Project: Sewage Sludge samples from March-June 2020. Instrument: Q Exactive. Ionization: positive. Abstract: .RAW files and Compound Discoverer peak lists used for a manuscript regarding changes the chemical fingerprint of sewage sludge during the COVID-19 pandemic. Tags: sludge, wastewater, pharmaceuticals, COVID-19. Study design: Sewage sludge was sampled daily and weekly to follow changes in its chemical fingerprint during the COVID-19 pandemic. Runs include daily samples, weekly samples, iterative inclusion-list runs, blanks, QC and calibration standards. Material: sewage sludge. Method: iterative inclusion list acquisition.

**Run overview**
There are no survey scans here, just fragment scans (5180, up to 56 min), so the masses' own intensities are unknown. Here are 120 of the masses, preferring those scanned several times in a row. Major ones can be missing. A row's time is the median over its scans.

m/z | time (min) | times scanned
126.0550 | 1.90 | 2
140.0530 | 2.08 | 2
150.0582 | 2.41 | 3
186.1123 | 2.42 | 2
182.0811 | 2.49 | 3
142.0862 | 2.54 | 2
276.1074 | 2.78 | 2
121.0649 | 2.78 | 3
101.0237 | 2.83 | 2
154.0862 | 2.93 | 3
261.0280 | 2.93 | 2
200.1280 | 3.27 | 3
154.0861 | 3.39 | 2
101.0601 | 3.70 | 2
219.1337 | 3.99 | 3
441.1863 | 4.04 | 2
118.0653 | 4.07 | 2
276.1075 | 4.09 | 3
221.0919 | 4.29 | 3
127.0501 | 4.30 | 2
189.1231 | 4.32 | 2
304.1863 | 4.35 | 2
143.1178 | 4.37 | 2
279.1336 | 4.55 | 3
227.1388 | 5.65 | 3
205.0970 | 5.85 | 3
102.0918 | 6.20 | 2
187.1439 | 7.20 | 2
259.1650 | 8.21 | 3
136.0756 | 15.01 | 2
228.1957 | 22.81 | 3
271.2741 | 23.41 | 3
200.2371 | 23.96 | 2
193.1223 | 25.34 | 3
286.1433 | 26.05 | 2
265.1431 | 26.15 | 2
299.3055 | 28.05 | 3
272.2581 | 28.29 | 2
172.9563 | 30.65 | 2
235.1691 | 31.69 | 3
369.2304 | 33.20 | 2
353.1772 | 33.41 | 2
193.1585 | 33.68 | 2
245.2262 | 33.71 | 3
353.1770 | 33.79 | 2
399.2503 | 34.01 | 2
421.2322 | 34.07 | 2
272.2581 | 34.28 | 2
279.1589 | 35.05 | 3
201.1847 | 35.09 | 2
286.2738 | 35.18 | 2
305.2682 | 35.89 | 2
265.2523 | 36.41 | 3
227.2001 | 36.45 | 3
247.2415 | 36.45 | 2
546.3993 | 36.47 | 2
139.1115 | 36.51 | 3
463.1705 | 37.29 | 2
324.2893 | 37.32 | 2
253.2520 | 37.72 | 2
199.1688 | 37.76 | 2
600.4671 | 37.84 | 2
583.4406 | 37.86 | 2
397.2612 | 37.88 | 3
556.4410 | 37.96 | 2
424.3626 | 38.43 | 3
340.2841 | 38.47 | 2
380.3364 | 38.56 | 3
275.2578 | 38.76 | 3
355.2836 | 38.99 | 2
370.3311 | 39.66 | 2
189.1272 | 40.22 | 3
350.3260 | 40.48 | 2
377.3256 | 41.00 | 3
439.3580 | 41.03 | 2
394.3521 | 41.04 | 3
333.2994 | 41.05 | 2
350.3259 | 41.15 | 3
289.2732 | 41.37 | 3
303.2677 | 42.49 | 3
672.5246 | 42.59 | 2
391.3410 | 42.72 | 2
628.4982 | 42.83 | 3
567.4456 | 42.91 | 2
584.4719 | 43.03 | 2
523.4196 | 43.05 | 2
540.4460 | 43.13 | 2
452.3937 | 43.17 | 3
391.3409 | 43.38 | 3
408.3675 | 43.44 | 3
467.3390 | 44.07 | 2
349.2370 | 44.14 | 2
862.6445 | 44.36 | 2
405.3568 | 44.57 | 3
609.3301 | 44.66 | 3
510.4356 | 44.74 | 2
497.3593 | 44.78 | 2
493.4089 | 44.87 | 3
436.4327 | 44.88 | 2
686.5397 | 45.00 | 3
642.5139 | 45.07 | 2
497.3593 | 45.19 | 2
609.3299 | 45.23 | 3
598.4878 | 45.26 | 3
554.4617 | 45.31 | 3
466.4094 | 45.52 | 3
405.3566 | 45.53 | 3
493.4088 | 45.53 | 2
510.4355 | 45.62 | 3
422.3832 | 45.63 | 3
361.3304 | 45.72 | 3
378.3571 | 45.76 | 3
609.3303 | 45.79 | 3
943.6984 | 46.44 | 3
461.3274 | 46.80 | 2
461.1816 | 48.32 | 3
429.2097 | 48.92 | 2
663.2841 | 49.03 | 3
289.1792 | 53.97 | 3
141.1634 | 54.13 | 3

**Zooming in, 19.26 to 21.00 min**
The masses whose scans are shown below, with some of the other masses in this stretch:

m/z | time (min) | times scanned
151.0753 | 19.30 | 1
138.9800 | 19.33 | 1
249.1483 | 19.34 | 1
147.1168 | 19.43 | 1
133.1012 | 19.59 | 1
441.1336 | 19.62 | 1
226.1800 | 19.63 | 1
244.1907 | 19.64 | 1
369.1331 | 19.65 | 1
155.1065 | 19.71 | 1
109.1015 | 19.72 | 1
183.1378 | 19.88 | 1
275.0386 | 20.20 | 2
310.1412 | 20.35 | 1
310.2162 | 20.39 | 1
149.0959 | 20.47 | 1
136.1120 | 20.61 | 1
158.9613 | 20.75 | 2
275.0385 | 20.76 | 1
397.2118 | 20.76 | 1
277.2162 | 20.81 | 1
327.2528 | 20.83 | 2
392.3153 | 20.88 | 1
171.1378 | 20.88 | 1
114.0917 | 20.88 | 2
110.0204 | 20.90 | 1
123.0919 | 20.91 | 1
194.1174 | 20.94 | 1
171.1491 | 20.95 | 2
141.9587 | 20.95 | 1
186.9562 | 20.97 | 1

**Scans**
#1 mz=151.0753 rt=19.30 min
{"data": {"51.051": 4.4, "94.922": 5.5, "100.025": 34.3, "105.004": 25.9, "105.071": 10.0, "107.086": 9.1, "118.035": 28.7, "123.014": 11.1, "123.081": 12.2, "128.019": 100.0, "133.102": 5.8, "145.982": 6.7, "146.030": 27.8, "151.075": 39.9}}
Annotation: Best ion formula, uncertain: C9H11O2+. Some main peaks are unassigned, so the spectrum may be mixed.

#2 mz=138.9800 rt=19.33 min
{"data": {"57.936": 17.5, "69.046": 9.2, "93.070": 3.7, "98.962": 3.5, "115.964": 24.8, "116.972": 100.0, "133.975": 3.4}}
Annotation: Reads as inorganic or metal-containing ion. Confidence 0.80.

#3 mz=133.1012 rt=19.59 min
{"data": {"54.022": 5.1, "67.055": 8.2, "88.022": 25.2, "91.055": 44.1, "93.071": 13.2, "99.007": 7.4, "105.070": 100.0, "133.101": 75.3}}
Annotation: Composition C10H13+; not identified further. Confidence 1.00.
Fragment ions:
- 133.101 = precursor
- 105.070 = C8H9+ (C2H4 lost)
- 93.071 = C7H9+ (C3H4 lost)
- 91.055 = C7H7+ (C3H6 lost)
- 67.055 = C5H7+ (C5H6 lost)

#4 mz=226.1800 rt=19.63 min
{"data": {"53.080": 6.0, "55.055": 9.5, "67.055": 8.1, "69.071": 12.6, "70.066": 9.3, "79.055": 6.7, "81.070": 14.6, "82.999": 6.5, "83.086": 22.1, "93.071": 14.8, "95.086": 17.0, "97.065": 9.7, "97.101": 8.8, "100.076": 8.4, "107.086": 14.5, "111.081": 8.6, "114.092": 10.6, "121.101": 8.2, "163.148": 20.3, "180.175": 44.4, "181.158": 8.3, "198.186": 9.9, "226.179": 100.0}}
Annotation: Composition C13H24NO2+; not identified further. Confidence 1.00.
Fragment ions:
- 226.179 = precursor
- 198.186 = C12H24NO+ (CO lost)
- 180.175 = C12H22N+ (CH2O2 lost)
- 163.148 = C12H19+ (CH5NO2 lost)
- 121.101 = C9H13+
- 114.092 = C6H12NO+
- 111.081 = C7H11O+
- 107.086 = C8H11+
- 100.076 = C5H10NO+
- 97.101 = C7H13+
- 97.065 = C6H9O+
- 95.086 = C7H11+
- 93.071 = C7H9+
- 83.086 = C6H11+
- 81.070 = C6H9+
- 79.055 = C6H7+
- 70.066 = C4H8N+
- 69.071 = C5H9+
- 67.055 = C5H7+
- 55.055 = C4H7+

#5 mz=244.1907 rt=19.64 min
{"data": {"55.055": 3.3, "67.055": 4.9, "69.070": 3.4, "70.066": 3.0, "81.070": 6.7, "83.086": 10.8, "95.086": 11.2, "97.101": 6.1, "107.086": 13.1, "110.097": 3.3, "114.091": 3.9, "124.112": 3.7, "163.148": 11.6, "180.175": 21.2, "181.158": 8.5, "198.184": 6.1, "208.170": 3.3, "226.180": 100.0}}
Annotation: Ion C13H26NO3+, likely [M+H]+ of C13H25NO3; structure open. Confidence 0.97.
Fragment ions:
- 226.180 = C13H24NO2+ (H2O lost)
- 180.175 = C12H22N+ (CH2O2 + H2O lost)
- 163.148 = C12H19+
- 107.086 = C8H11+
- 97.101 = C7H13+
- 95.086 = C7H11+
- 83.086 = C6H11+
- 81.070 = C6H9+
- 67.055 = C5H7+
Structure candidates for C13H25NO3 [M+H]+, most likely first:
- 13-amino-13-oxotridecanoic acid, NC(=O)CCCCCCCCCCCC(=O)O (in silico) (0.21)
- other (0.79)

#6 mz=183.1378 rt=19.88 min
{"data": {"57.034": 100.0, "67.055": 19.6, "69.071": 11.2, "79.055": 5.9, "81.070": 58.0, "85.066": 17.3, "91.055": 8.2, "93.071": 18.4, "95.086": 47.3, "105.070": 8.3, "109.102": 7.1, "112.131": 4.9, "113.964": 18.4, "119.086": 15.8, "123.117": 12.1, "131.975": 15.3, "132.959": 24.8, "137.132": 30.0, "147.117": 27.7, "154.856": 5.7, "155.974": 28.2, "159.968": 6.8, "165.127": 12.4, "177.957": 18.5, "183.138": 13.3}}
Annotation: Composition C11H19O2+; not identified further. Confidence 1.00.
Fragment ions:
- 183.138 = precursor
- 165.127 = C11H17O+ (H2O lost)
- 147.117 = C11H15+ (2 H2O lost)
- 137.132 = C10H17+ (CH2O2 lost)
- 123.117 = C9H15+ (C2H4O2 lost)
- 119.086 = C9H11+
- 109.102 = C8H13+ (C3H6O2 lost)
- 105.070 = C8H9+
- 95.086 = C7H11+ (C4H8O2 lost)
- 93.071 = C7H9+ (C4H10O2 lost)
- 91.055 = C7H7+
- 85.066 = C5H9O+ (C6H10O lost)
- 81.070 = C6H9+
- 79.055 = C6H7+
- 69.071 = C5H9+
- 67.055 = C5H7+
- 57.034 = C3H5O+

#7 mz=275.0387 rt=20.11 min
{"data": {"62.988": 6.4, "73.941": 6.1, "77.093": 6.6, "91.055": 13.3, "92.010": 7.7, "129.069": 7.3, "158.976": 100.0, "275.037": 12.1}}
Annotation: Composition C16H13Cl2+; not identified further. Confidence 0.99.
Fragment ions:
- 275.037 = precursor
- 158.976 = C7H5Cl2+
- 91.055 = C7H7+
Structure candidates for C16H14Cl2O [M+H-H2O]+, most likely first:
- 4-(3,4-dichlorophenyl)-1,2,3,4-tetrahydronaphthalen-1-ol, OC1CCC(c2ccc(Cl)c(Cl)c2)c2ccccc21 (0.16)
- other (0.84)

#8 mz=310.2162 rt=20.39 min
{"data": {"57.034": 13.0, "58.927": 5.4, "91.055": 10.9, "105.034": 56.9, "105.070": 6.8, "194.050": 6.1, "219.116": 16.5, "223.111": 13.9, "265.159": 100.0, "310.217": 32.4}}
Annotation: Composition C21H28NO+; not identified further. Confidence 1.00.
Fragment ions:
- 310.217 = precursor
- 265.159 = C19H21O+ (C2H7N lost)
- 105.070 = C8H9+
- 105.034 = C7H5O+
- 91.055 = C7H7+
- 57.034 = C3H5O+

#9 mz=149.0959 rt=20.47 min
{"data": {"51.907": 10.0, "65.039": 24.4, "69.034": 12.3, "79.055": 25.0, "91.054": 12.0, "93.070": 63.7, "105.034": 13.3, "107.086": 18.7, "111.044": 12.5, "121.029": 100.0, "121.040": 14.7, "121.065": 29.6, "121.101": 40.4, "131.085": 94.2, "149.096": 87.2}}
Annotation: Composition C10H13O+; not identified further. Confidence 1.00.
Fragment ions:
- 149.096 = precursor
- 131.085 = C10H11+ (H2O lost)
- 121.101 = C9H13+ (CO lost)
- 121.065 = C8H9O+ (C2H4 lost)
- 107.086 = C8H11+ (C2H2O lost)
- 105.034 = C7H5O+ (C3H8 lost)
- 93.070 = C7H9+ (C3H4O lost)
- 91.054 = C7H7+ (C3H6O lost)
- 79.055 = C6H7+ (C4H6O lost)
- 69.034 = C4H5O+ (C6H8 lost)
- 65.039 = C5H5+ (C5H8O lost)

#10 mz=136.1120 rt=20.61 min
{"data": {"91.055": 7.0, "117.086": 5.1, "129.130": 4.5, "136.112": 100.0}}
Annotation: Composition C9H14N+; not identified further.

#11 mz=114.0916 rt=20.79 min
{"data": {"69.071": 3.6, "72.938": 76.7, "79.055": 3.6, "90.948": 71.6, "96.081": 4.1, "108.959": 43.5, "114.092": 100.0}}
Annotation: Best ion formula, uncertain: C6H12NO+. Some main peaks are unassigned, so the spectrum may be mixed.

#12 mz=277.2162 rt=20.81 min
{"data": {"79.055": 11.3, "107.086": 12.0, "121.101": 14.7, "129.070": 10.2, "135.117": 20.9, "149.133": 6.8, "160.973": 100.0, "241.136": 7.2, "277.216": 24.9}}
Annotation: Composition C18H29O2+; not identified further. Some main peaks are unassigned, so the spectrum may be mixed.

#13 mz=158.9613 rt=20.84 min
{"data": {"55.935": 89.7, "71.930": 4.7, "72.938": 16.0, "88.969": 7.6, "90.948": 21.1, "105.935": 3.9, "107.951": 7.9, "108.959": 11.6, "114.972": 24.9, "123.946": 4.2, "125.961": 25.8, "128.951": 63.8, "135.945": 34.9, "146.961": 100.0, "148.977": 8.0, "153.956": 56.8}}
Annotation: Reads as salt cluster ion. Confidence 0.80.

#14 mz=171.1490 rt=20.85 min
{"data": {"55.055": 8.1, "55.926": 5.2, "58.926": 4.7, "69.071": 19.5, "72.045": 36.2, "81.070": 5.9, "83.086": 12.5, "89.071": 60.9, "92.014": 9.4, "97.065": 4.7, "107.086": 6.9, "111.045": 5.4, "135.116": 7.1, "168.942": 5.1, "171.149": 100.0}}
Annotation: [M+H]+ of C9H18N2O; best candidate, uncertain: 3-Cyclohexyl-1,1-dimethylurea, CN(C)C(=O)NC1CCCCC1. Confidence 0.59.
Fragment ions:
- 171.149 = precursor
- 107.086 = C8H11+
- 97.065 = C6H9O+ (C3H10N2 lost)
- 89.071 = C3H9N2O+ (C6H10 lost)
- 83.086 = C6H11+ (C3H8N2O lost)
- 81.070 = C6H9+ (C3H10N2O lost)
- 72.045 = C3H6NO+ (C6H13N lost)
- 69.071 = C5H9+
- 55.055 = C4H7+
Structure candidates for C9H18N2O [M+H]+, most likely first:
- 3-Cyclohexyl-1,1-dimethylurea, CN(C)C(=O)NC1CCCCC1 (0.59)
- other (0.41)

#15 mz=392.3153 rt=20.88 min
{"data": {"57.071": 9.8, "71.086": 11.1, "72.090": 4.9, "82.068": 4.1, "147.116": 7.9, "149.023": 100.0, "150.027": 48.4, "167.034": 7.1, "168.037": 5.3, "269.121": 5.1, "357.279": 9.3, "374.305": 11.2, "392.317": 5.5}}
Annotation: Composition C24H42NO3+; not identified further. This scan alone may not settle the call. Confidence 0.92.
Fragment ions:
- 392.317 = precursor
- 357.279 = C24H37O2+ (H2O + NH3 lost)
- 149.023 = C8H5O3+
- 147.116 = C11H15+
- 71.086 = C5H11+
- 57.071 = C4H9+

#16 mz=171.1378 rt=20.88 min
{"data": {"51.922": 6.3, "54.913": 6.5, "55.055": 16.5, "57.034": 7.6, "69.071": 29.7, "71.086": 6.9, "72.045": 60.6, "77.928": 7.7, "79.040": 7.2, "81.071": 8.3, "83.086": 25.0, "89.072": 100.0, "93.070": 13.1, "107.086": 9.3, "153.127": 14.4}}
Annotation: Ion C10H19O2+, likely [M+H]+ of C10H18O2; structure open.

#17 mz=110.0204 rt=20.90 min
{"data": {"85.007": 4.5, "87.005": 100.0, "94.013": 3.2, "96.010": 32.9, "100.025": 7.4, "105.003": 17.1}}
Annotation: Reads as inorganic or metal-containing ion. Confidence 0.92.

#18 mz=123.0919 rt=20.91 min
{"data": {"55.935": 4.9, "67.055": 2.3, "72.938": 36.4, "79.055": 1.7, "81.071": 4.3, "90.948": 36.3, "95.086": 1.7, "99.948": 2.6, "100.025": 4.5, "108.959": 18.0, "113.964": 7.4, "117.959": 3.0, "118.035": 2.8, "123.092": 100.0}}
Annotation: Best ion formula, uncertain: C7H11N2+. This spectrum alone may not be enough to confirm it.

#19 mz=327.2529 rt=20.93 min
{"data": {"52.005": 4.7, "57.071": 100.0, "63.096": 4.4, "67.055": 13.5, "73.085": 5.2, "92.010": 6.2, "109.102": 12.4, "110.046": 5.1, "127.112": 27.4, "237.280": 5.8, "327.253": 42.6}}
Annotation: Best ion formula, uncertain: C19H35O4+.
Fragment ions:
- 327.253 = precursor
- 127.112 = C8H15O+
- 109.102 = C8H13+
- 67.055 = C5H7+
- 57.071 = C4H9+

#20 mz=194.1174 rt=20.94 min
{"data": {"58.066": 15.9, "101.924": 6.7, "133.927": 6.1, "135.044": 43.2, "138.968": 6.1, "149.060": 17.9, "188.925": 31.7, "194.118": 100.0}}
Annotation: [M]+ of C11H16NO2; best candidate, uncertain: (4-carboxyphenyl)methyl-trimethylazanium, C[N+](C)(C)Cc1ccc(C(=O)O)cc1. Confidence 0.64.
Fragment ions:
- 194.118 = precursor
- 149.060 = C9H9O2+ (C2H7N lost)
- 135.044 = C8H7O2+ (C3H9N lost)
- 58.066 = C3H8N+
Structure candidates for C11H16NO2 [M]+, most likely first:
- (4-carboxyphenyl)methyl-trimethylazanium, C[N+](C)(C)Cc1ccc(C(=O)O)cc1 (0.64)
- (3-carboxyphenyl)methyl-trimethylazanium, C[N+](C)(C)Cc1cccc(C(=O)O)c1 (0.03)
- other (0.33)

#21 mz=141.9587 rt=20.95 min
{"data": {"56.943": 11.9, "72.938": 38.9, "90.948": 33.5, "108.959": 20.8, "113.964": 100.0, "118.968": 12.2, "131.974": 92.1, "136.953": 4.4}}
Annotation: Reads as inorganic or metal-containing ion. Confidence 0.80.

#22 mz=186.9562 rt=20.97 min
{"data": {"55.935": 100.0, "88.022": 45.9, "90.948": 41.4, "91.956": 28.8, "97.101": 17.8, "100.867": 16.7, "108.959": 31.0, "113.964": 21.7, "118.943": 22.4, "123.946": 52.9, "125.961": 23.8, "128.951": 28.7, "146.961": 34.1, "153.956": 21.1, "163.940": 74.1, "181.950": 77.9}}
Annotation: Reads as inorganic or metal-containing ion. Confidence 0.80.

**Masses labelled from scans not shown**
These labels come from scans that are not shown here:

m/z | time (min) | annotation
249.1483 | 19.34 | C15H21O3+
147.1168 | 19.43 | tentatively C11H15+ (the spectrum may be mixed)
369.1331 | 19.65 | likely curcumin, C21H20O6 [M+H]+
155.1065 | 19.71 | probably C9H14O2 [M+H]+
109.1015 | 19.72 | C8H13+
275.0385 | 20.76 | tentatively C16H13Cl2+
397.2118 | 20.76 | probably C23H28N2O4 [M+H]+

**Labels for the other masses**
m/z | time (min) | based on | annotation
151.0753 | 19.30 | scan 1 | tentatively C9H11O2+ (the spectrum may be mixed)
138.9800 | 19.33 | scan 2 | probably an inorganic or metal-containing ion
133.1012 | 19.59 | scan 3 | C10H13+
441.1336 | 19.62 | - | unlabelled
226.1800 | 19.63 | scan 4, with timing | probably [M+H-H2O]+ of the molecule that gives 244.1907 (C13H25NO3)
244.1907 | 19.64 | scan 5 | probably C13H25NO3 [M+H]+
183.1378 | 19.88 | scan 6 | C11H19O2+
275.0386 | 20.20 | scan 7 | C16H13Cl2+
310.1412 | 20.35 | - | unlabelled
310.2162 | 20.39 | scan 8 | C21H28NO+
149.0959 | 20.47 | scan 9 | C10H13O+
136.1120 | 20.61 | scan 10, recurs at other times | probably C9H14N+ (perhaps background, or a peak's tail)
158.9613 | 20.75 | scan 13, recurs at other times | probably a salt cluster ion (perhaps background, or a peak's tail)
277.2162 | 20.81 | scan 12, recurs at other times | probably C18H29O2+ (the spectrum may be mixed) (perhaps background, or a peak's tail)
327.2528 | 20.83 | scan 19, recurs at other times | tentatively C19H35O4+ (perhaps background, or a peak's tail)
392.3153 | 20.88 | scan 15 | probably C24H42NO3+
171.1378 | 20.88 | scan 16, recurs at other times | probably C10H18O2 [M+H]+ (perhaps background, or a peak's tail)
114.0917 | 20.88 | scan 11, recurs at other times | tentatively C6H12NO+ (the spectrum may be mixed) (perhaps background, or a peak's tail)
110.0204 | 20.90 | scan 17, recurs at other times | probably an inorganic or metal-containing ion (perhaps background, or a peak's tail)
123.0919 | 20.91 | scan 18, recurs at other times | tentatively C7H11N2+ (perhaps background, or a peak's tail)
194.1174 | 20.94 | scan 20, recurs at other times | tentatively (4-carboxyphenyl)methyl-trimethylazanium, C11H16NO2 [M]+, usually a lab contaminant (perhaps background, or a peak's tail)
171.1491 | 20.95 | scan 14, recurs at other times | tentatively 3-Cyclohexyl-1,1-dimethylurea, C9H18N2O [M+H]+ (perhaps background, or a peak's tail)
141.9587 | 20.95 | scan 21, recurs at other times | probably an inorganic or metal-containing ion (perhaps background, or a peak's tail)
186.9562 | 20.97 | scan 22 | probably an inorganic or metal-containing ion

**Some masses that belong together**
- At 19.64 min, 2 masses probably come from one molecule, C13H25NO3: 244.1907 [M+H]+ and 226.1800 [M+H-H2O]+.